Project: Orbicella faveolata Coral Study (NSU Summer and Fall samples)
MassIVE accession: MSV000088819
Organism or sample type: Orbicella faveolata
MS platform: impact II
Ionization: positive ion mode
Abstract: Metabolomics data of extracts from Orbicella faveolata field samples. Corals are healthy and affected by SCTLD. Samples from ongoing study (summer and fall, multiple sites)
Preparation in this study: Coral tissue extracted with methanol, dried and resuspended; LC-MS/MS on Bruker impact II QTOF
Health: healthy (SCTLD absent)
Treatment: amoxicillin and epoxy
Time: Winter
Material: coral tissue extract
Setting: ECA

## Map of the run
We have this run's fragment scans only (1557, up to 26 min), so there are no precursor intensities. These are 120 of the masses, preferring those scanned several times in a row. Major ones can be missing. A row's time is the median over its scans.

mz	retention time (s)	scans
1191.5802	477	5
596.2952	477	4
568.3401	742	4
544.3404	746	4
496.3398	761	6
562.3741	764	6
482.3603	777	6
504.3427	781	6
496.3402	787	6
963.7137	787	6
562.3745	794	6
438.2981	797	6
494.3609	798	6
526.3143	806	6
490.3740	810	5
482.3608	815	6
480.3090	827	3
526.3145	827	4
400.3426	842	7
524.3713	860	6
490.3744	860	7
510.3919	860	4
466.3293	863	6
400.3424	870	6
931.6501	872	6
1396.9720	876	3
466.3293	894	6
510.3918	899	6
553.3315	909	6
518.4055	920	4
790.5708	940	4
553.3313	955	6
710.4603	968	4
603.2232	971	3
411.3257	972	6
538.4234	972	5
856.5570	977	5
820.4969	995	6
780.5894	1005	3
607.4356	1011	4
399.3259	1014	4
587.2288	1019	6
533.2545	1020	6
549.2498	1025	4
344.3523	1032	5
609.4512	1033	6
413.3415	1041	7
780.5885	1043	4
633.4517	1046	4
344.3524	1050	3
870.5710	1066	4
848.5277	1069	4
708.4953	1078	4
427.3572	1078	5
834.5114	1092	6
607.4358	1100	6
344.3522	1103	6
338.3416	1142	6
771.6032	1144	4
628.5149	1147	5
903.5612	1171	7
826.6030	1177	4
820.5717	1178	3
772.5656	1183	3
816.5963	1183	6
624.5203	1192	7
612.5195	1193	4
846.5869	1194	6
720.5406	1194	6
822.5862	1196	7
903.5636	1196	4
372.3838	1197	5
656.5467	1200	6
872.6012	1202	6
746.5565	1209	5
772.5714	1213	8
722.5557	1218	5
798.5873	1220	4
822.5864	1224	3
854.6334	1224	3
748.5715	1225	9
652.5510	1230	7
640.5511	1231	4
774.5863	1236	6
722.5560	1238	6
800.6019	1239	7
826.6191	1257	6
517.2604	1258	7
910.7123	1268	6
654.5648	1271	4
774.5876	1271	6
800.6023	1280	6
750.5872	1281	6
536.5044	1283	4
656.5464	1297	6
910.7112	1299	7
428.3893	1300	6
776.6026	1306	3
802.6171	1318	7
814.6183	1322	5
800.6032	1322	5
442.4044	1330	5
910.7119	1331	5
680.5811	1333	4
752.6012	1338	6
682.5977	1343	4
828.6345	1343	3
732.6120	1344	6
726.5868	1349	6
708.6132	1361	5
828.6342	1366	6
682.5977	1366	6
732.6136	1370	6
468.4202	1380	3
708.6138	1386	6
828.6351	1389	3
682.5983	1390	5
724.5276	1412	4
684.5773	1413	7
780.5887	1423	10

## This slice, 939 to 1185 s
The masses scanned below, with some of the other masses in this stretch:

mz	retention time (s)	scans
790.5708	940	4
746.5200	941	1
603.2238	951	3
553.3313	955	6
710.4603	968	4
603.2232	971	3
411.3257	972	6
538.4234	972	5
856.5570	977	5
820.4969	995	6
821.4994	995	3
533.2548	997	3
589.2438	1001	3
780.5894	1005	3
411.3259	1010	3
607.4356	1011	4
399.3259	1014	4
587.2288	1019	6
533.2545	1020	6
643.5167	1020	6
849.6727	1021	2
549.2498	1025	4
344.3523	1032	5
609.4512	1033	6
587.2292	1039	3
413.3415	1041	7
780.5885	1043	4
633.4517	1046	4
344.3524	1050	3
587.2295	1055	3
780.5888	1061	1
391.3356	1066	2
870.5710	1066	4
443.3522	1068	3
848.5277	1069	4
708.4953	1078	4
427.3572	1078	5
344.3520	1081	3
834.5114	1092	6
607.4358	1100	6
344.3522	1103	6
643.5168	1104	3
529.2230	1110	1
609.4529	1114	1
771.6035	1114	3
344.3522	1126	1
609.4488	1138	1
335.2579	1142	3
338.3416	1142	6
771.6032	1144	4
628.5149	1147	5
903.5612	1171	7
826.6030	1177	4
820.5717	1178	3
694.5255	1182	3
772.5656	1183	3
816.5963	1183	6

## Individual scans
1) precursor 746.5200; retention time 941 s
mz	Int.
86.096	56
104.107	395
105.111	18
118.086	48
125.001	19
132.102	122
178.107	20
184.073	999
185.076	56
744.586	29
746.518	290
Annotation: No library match. No confident formula. Small ions: 132.102 C6H14NO2+, 104.107 C5H14NO+, 86.096 C5H12N+. Commonly read as 104.107 (choline), though other structures fit.

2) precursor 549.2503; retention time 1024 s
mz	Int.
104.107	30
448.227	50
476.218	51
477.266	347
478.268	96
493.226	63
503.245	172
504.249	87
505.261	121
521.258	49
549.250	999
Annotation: Tentatively C=Cc1c(C)c2cc3nc4c5c6nc(cc7[nH]c(cc1[nH]2)c(C)c7CC)C(C)=C6C(=O)OC5(O)C(=O)CCC4C3C or a related isomer (C33H32N4O4, [M+H]+). Likely class: Tetrapyrroles and derivatives.
Possible structures for C33H32N4O4 [M+H]+ (probability): C=Cc1c(C)c2cc3nc4c5c6nc(cc7[nH]c(cc1[nH]2)c(C)c7CC)C(C)=C6C(=O)OC5(O)C(=O)CCC4C3C 0.35; C=CC1=C(C)c2cc3[nH]c(c4c5[nH]c(cc6nc(cc1n2)C(C)=C6CC)c(C)c5C(=O)OC4=O)C(CCC=O)C3C (in silico) 0.04; something else 0.61
Peaks: 549.250: precursor; 505.261: C32H33N4O2+ loss of CO2; 503.245: C32H31N4O2+ loss of CH2O2; 493.226: C30H29N4O3+ loss of C3H4O; 477.266: C31H33N4O+ loss of C2O3; 448.227: C31H30NO2+; 104.107: C5H14NO+

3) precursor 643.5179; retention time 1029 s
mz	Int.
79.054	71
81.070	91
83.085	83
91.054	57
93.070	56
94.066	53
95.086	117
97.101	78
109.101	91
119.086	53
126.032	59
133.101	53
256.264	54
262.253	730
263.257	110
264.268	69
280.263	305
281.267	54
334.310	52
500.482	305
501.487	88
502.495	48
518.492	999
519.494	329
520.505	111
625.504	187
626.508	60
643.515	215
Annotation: Ion formula probably C36H72N2O5P+.
Possible structures for C36H71N2O5P [M+H]+ (probability): CCCCCCCCCC=CCCC=CC(O)C(COP(=O)(O)CCN)NC(=O)CCCCCCCCCCCCCCC 0.57; something else 0.43
Peaks: 643.515: precursor; 625.504: C36H70N2O4P+ loss of H2O; 518.492: C34H64NO2+; 500.482: C34H62NO+; 334.310: C22H40NO+; 280.263: C18H34NO+; 264.268: C18H34N+; 262.253: C18H32N+; 256.264: C16H34NO+; 133.101: C10H13+; 126.032: C2H9NO3P+; 119.086: C9H11+; 109.101: C8H13+; 97.101: C7H13+; 95.086: C7H11+; 94.066: C6H8N+; 93.070: C7H9+; 91.054: C7H7+; 83.085: C6H11+; 81.070: C6H9+; 79.054: C6H7+

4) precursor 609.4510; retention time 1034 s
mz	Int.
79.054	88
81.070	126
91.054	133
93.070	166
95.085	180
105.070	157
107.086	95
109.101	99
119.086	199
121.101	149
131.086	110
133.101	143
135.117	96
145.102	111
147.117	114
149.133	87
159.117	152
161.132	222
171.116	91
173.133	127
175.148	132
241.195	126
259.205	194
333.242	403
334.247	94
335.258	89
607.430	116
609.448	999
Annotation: Ion formula probably C39H61O5+.
Peaks: 609.448: precursor; 335.258: C21H35O3+; 333.242: C21H33O3+; 259.205: C18H27O+; 241.195: C18H25+; 175.148: C13H19+; 173.133: C13H17+; 161.132: C12H17+; 159.117: C12H15+; 149.133: C11H17+; 147.117: C11H15+; 145.102: C11H13+; 135.117: C10H15+; 133.101: C10H13+; 131.086: C10H11+; 121.101: C9H13+; 119.086: C9H11+; 109.101: C8H13+; 107.086: C8H11+; 105.070: C8H9+; 95.085: C7H11+; 93.070: C7H9+; 91.054: C7H7+; 81.070: C6H9+; 79.054: C6H7+

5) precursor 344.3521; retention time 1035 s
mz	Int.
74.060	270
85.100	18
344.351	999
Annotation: Likely formula C21H45NO2 ([M+H]+, ion C21H46NO2+).
Possible structures for C21H45NO2 [M+H]+ (probability): 1-amino-3-octadecoxypropan-2-ol, CCCCCCCCCCCCCCCCCCOCC(O)CN 0.11; 2-amino-3-octadecoxypropan-1-ol, CCCCCCCCCCCCCCCCCCOCC(N)CO 0.04; something else 0.85
Peaks: 344.351: precursor; 74.060: C3H8NO+

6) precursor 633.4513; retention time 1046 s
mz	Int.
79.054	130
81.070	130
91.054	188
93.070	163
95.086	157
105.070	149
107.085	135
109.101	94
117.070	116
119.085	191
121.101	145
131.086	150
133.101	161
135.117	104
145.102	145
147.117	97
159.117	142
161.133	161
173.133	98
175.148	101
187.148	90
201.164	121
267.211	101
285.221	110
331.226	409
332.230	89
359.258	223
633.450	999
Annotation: Ion formula probably C41H61O5+.
Peaks: 633.450: precursor; 359.258: C23H35O3+; 331.226: C21H31O3+; 285.221: C20H29O+; 267.211: C20H27+; 201.164: C15H21+; 187.148: C14H19+; 175.148: C13H19+; 173.133: C13H17+; 161.133: C12H17+; 159.117: C12H15+; 147.117: C11H15+; 145.102: C11H13+; 135.117: C10H15+; 133.101: C10H13+; 131.086: C10H11+; 121.101: C9H13+; 119.085: C9H11+; 117.070: C9H9+; 109.101: C8H13+; 107.085: C8H11+; 105.070: C8H9+; 95.086: C7H11+; 93.070: C7H9+; 91.054: C7H7+; 81.070: C6H9+; 79.054: C6H7+

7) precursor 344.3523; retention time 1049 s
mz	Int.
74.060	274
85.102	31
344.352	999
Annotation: Likely formula C21H45NO2 ([M+H]+, ion C21H46NO2+).
Possible structures for C21H45NO2 [M+H]+ (probability): 1-amino-3-octadecoxypropan-2-ol, CCCCCCCCCCCCCCCCCCOCC(O)CN 0.11; 2-amino-3-octadecoxypropan-1-ol, CCCCCCCCCCCCCCCCCCOCC(N)CO 0.04; something else 0.85
Peaks: 344.352: precursor; 85.102: C6H13+; 74.060: C3H8NO+

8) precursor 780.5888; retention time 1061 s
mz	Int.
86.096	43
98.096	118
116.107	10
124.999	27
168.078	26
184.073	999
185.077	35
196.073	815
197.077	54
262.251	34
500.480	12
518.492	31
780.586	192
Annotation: Ion formula probably C45H83NO7P+. Likely class: Glycerophospholipids.
Peaks: 780.586: precursor; 196.073: C6H15NO4P+; 98.096: C6H12N+; 86.096: C5H12N+

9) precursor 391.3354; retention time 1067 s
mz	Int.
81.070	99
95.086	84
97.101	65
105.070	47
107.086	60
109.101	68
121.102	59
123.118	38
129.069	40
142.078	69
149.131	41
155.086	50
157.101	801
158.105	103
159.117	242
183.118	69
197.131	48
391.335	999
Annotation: Ion formula probably C29H43+. This ion alone may not settle the call.
Peaks: 391.335: precursor; 183.118: C14H15+; 159.117: C12H15+; 157.101: C12H13+; 155.086: C12H11+; 129.069: C10H9+; 121.102: C9H13+; 109.101: C8H13+; 107.086: C8H11+; 105.070: C8H9+; 97.101: C7H13+; 95.086: C7H11+; 81.070: C6H9+

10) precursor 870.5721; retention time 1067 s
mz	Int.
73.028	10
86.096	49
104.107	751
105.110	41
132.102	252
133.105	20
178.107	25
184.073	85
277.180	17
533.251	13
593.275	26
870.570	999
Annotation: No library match. No confident formula. Small ions: 104.107 C5H14NO+, 86.096 C5H12N+. Commonly read as 104.107 (choline), though other structures fit.

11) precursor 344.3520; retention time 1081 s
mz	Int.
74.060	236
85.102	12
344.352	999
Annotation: Likely formula C21H45NO2 ([M+H]+, ion C21H46NO2+).
Possible structures for C21H45NO2 [M+H]+ (probability): 1-amino-3-octadecoxypropan-2-ol, CCCCCCCCCCCCCCCCCCOCC(O)CN 0.11; 2-amino-3-octadecoxypropan-1-ol, CCCCCCCCCCCCCCCCCCOCC(N)CO 0.04; something else 0.85
Peaks: 344.352: precursor; 85.102: C6H13+; 74.060: C3H8NO+

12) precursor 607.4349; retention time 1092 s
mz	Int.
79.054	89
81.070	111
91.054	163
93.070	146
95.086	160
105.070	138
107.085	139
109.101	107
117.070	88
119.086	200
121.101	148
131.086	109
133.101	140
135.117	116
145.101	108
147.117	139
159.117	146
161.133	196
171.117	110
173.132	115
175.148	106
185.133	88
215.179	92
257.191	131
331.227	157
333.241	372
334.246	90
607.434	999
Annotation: Ion formula probably C39H59O5+.
Peaks: 607.434: precursor; 333.241: C21H33O3+; 331.227: C21H31O3+; 257.191: C18H25O+; 215.179: C16H23+; 185.133: C14H17+; 175.148: C13H19+; 173.132: C13H17+; 171.117: C13H15+; 161.133: C12H17+; 159.117: C12H15+; 147.117: C11H15+; 145.101: C11H13+; 135.117: C10H15+; 133.101: C10H13+; 131.086: C10H11+; 121.101: C9H13+; 119.086: C9H11+; 117.070: C9H9+; 109.101: C8H13+; 107.085: C8H11+; 105.070: C8H9+; 95.086: C7H11+; 93.070: C7H9+; 91.054: C7H7+; 81.070: C6H9+; 79.054: C6H7+

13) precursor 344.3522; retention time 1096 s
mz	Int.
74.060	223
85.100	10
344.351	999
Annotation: Likely formula C21H45NO2 ([M+H]+, ion C21H46NO2+).
Possible structures for C21H45NO2 [M+H]+ (probability): 1-amino-3-octadecoxypropan-2-ol, CCCCCCCCCCCCCCCCCCOCC(O)CN 0.11; 2-amino-3-octadecoxypropan-1-ol, CCCCCCCCCCCCCCCCCCOCC(N)CO 0.04; something else 0.85
Peaks: 344.351: precursor; 74.060: C3H8NO+

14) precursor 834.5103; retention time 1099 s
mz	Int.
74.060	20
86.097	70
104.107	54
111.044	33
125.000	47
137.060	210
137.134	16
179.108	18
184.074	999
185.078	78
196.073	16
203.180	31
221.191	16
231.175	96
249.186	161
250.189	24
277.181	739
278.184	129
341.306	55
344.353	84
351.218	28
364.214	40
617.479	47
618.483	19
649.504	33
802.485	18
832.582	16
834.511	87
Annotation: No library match. No confident formula. Small ions: 104.107 C5H14NO+, 86.097 C5H12N+.

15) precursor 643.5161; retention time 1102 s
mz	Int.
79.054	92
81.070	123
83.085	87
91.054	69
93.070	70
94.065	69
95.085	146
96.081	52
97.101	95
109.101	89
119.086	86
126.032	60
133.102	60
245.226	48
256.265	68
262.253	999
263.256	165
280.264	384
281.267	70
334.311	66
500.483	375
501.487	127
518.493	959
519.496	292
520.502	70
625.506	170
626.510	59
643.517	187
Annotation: Likely formula C36H71N2O5P ([M+H]+, ion C36H72N2O5P+).
Possible structures for C36H71N2O5P [M+H]+ (probability): CCCCCCCCCC=CCCC=CC(O)C(COP(=O)(O)CCN)NC(=O)CCCCCCCCCCCCCCC 0.57; something else 0.43
Peaks: 643.517: precursor; 625.506: C36H70N2O4P+ loss of H2O; 518.493: C34H64NO2+; 500.483: C34H62NO+; 334.311: C22H40NO+; 280.264: C18H34NO+; 262.253: C18H32N+; 256.265: C16H34NO+; 245.226: C18H29+; 133.102: C10H13+; 126.032: C2H9NO3P+; 119.086: C9H11+; 109.101: C8H13+; 97.101: C7H13+; 96.081: C6H10N+; 95.085: C7H11+; 94.065: C6H8N+; 93.070: C7H9+; 91.054: C7H7+; 83.085: C6H11+; 81.070: C6H9+; 79.054: C6H7+

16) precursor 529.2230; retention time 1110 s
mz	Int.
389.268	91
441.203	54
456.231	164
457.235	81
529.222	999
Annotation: Ion formula probably C33H29N4O3+. This scan alone may not settle the call.

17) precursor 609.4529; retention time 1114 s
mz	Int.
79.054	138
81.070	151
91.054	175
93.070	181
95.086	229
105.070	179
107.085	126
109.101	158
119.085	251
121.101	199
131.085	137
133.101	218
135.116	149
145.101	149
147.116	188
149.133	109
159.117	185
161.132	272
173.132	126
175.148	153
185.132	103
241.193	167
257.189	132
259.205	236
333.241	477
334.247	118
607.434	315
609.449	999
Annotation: Ion formula probably C39H61O5+.
Peaks: 609.449: precursor; 333.241: C21H33O3+; 259.205: C18H27O+; 257.189: C18H25O+; 185.132: C14H17+; 175.148: C13H19+; 173.132: C13H17+; 161.132: C12H17+; 159.117: C12H15+; 149.133: C11H17+; 147.116: C11H15+; 145.101: C11H13+; 135.116: C10H15+; 133.101: C10H13+; 131.085: C10H11+; 121.101: C9H13+; 119.085: C9H11+; 109.101: C8H13+; 107.085: C8H11+; 105.070: C8H9+; 95.086: C7H11+; 93.070: C7H9+; 91.054: C7H7+; 81.070: C6H9+; 79.054: C6H7+

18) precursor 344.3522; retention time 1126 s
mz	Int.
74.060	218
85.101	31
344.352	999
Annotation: Likely formula C21H45NO2 ([M+H]+, ion C21H46NO2+).
Possible structures for C21H45NO2 [M+H]+ (probability): 1-amino-3-octadecoxypropan-2-ol, CCCCCCCCCCCCCCCCCCOCC(O)CN 0.11; 2-amino-3-octadecoxypropan-1-ol, CCCCCCCCCCCCCCCCCCOCC(N)CO 0.04; something else 0.85
Peaks: 344.352: precursor; 85.101: C6H13+; 74.060: C3H8NO+

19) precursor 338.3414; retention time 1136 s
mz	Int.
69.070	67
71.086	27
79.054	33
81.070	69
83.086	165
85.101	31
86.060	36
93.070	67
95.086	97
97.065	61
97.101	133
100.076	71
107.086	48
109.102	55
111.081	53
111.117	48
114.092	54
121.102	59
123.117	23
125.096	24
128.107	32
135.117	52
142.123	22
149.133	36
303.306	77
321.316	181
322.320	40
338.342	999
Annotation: Likely formula C22H43NO ([M+H]+, ion C22H44NO+). Likely class: Fatty Acyls.
Peaks: 338.342: precursor; 321.316: C22H41O+ loss of NH3; 303.306: C22H39+ loss of H2O + NH3; 149.133: C11H17+; 142.123: C8H16NO+; 135.117: C10H15+; 128.107: C7H14NO+; 125.096: C8H13O+; 123.117: C9H15+; 121.102: C9H13+; 114.092: C6H12NO+; 111.117: C8H15+; 111.081: C7H11O+; 109.102: C8H13+; 107.086: C8H11+; 100.076: C5H10NO+; 97.101: C7H13+; 97.065: C6H9O+; 95.086: C7H11+; 93.070: C7H9+; 86.060: C4H8NO+; 85.101: C6H13+; 83.086: C6H11+; 81.070: C6H9+; 79.054: C6H7+; 71.086: C5H11+; 69.070: C5H9+

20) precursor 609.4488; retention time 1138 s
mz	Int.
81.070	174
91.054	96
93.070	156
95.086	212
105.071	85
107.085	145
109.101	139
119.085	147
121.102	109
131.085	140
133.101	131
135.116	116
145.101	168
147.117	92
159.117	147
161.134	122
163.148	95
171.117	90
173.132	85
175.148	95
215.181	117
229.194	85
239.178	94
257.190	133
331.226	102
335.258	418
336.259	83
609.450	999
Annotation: Ion formula probably C39H61O5+.
Peaks: 609.450: precursor; 335.258: C21H35O3+; 331.226: C21H31O3+; 257.190: C18H25O+; 215.181: C16H23+; 175.148: C13H19+; 173.132: C13H17+; 171.117: C13H15+; 163.148: C12H19+; 159.117: C12H15+; 147.117: C11H15+; 145.101: C11H13+; 135.116: C10H15+; 133.101: C10H13+; 131.085: C10H11+; 121.102: C9H13+; 119.085: C9H11+; 109.101: C8H13+; 107.085: C8H11+; 105.071: C8H9+; 95.086: C7H11+; 93.070: C7H9+; 91.054: C7H7+; 81.070: C6H9+

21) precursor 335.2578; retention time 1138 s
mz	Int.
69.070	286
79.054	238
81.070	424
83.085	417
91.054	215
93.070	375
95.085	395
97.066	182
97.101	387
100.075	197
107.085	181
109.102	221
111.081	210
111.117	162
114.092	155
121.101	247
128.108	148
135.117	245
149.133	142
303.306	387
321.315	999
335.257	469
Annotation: Ion formula probably C21H35O3+. The call may need more than this one scan.
Peaks: 335.257: precursor; 149.133: C11H17+; 135.117: C10H15+; 121.101: C9H13+; 111.117: C8H15+; 111.081: C7H11O+; 109.102: C8H13+; 107.085: C8H11+; 97.101: C7H13+; 97.066: C6H9O+; 95.085: C7H11+; 93.070: C7H9+; 91.054: C7H7+; 83.085: C6H11+; 81.070: C6H9+; 79.054: C6H7+; 69.070: C5H9+

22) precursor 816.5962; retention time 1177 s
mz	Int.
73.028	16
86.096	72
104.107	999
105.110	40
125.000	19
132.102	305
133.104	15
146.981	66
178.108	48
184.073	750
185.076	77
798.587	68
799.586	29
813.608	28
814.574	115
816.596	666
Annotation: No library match. No confident formula. Small ions: 104.107 C5H14NO+, 86.096 C5H12N+. Commonly read as 104.107 (choline), though other structures fit.

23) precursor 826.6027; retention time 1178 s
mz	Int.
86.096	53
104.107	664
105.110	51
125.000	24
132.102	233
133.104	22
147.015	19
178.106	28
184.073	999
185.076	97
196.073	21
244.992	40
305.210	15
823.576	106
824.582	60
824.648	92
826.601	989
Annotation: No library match. No confident formula. Small ions: 104.107 C5H14NO+, 86.096 C5H12N+. Commonly read as 104.107 (choline), though other structures fit.

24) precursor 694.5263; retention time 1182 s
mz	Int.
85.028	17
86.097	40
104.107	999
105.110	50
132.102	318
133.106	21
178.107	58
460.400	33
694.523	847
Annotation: Ion formula probably C40H72NO8+.
Peaks: 694.523: precursor; 178.107: C7H16NO4+; 132.102: C6H14NO2+; 104.107: C5H14NO+; 86.097: C5H12N+

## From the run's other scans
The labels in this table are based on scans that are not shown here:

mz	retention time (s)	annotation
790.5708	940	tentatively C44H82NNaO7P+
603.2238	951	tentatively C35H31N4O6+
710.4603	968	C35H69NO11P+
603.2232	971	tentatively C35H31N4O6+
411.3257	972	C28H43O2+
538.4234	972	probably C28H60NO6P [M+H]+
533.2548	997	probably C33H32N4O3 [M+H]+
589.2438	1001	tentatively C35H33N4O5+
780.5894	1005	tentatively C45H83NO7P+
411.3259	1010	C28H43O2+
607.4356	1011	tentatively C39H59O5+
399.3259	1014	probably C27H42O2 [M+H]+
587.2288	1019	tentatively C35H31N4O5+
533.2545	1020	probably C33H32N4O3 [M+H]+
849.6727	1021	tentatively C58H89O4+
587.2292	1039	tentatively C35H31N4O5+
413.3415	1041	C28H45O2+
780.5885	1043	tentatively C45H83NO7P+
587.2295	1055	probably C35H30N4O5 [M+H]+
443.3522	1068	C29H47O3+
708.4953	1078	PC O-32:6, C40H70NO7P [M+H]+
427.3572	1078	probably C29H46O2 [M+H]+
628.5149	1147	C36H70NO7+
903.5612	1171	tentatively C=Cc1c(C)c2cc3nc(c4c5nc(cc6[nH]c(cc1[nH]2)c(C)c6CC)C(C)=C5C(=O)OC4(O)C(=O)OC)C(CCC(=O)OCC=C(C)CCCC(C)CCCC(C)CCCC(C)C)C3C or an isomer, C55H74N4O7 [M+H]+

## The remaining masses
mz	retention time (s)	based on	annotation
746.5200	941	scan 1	unknown
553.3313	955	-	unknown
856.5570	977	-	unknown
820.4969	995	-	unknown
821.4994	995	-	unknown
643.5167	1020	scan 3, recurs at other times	tentatively C36H72N2O5P+ (perhaps background, or a peak's tail)
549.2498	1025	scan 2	tentatively C=Cc1c(C)c2cc3nc4c5c6nc(cc7[nH]c(cc1[nH]2)c(C)c7CC)C(C)=C6C(=O)OC5(O)C(=O)CCC4C3C or an isomer, C33H32N4O4 [M+H]+
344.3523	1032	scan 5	probably C21H45NO2 [M+H]+
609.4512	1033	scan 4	tentatively C39H61O5+
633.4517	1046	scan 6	tentatively C41H61O5+
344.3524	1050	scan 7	probably C21H45NO2 [M+H]+
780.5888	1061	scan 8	tentatively C45H83NO7P+
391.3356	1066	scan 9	tentatively C29H43+
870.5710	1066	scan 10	unknown
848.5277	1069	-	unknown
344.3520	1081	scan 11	probably C21H45NO2 [M+H]+
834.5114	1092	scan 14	unknown
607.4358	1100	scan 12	tentatively C39H59O5+
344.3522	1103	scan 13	probably C21H45NO2 [M+H]+
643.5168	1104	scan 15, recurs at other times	probably C36H71N2O5P [M+H]+ (perhaps background, or a peak's tail)
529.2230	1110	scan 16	tentatively C33H29N4O3+
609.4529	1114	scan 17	tentatively C39H61O5+
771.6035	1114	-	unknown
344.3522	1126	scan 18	probably C21H45NO2 [M+H]+
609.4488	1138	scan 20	tentatively C39H61O5+
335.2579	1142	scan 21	tentatively C21H35O3+
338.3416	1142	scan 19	probably C22H43NO [M+H]+
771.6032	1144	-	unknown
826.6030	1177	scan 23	unknown
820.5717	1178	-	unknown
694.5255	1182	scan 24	tentatively C40H72NO8+
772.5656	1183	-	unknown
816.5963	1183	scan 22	unknown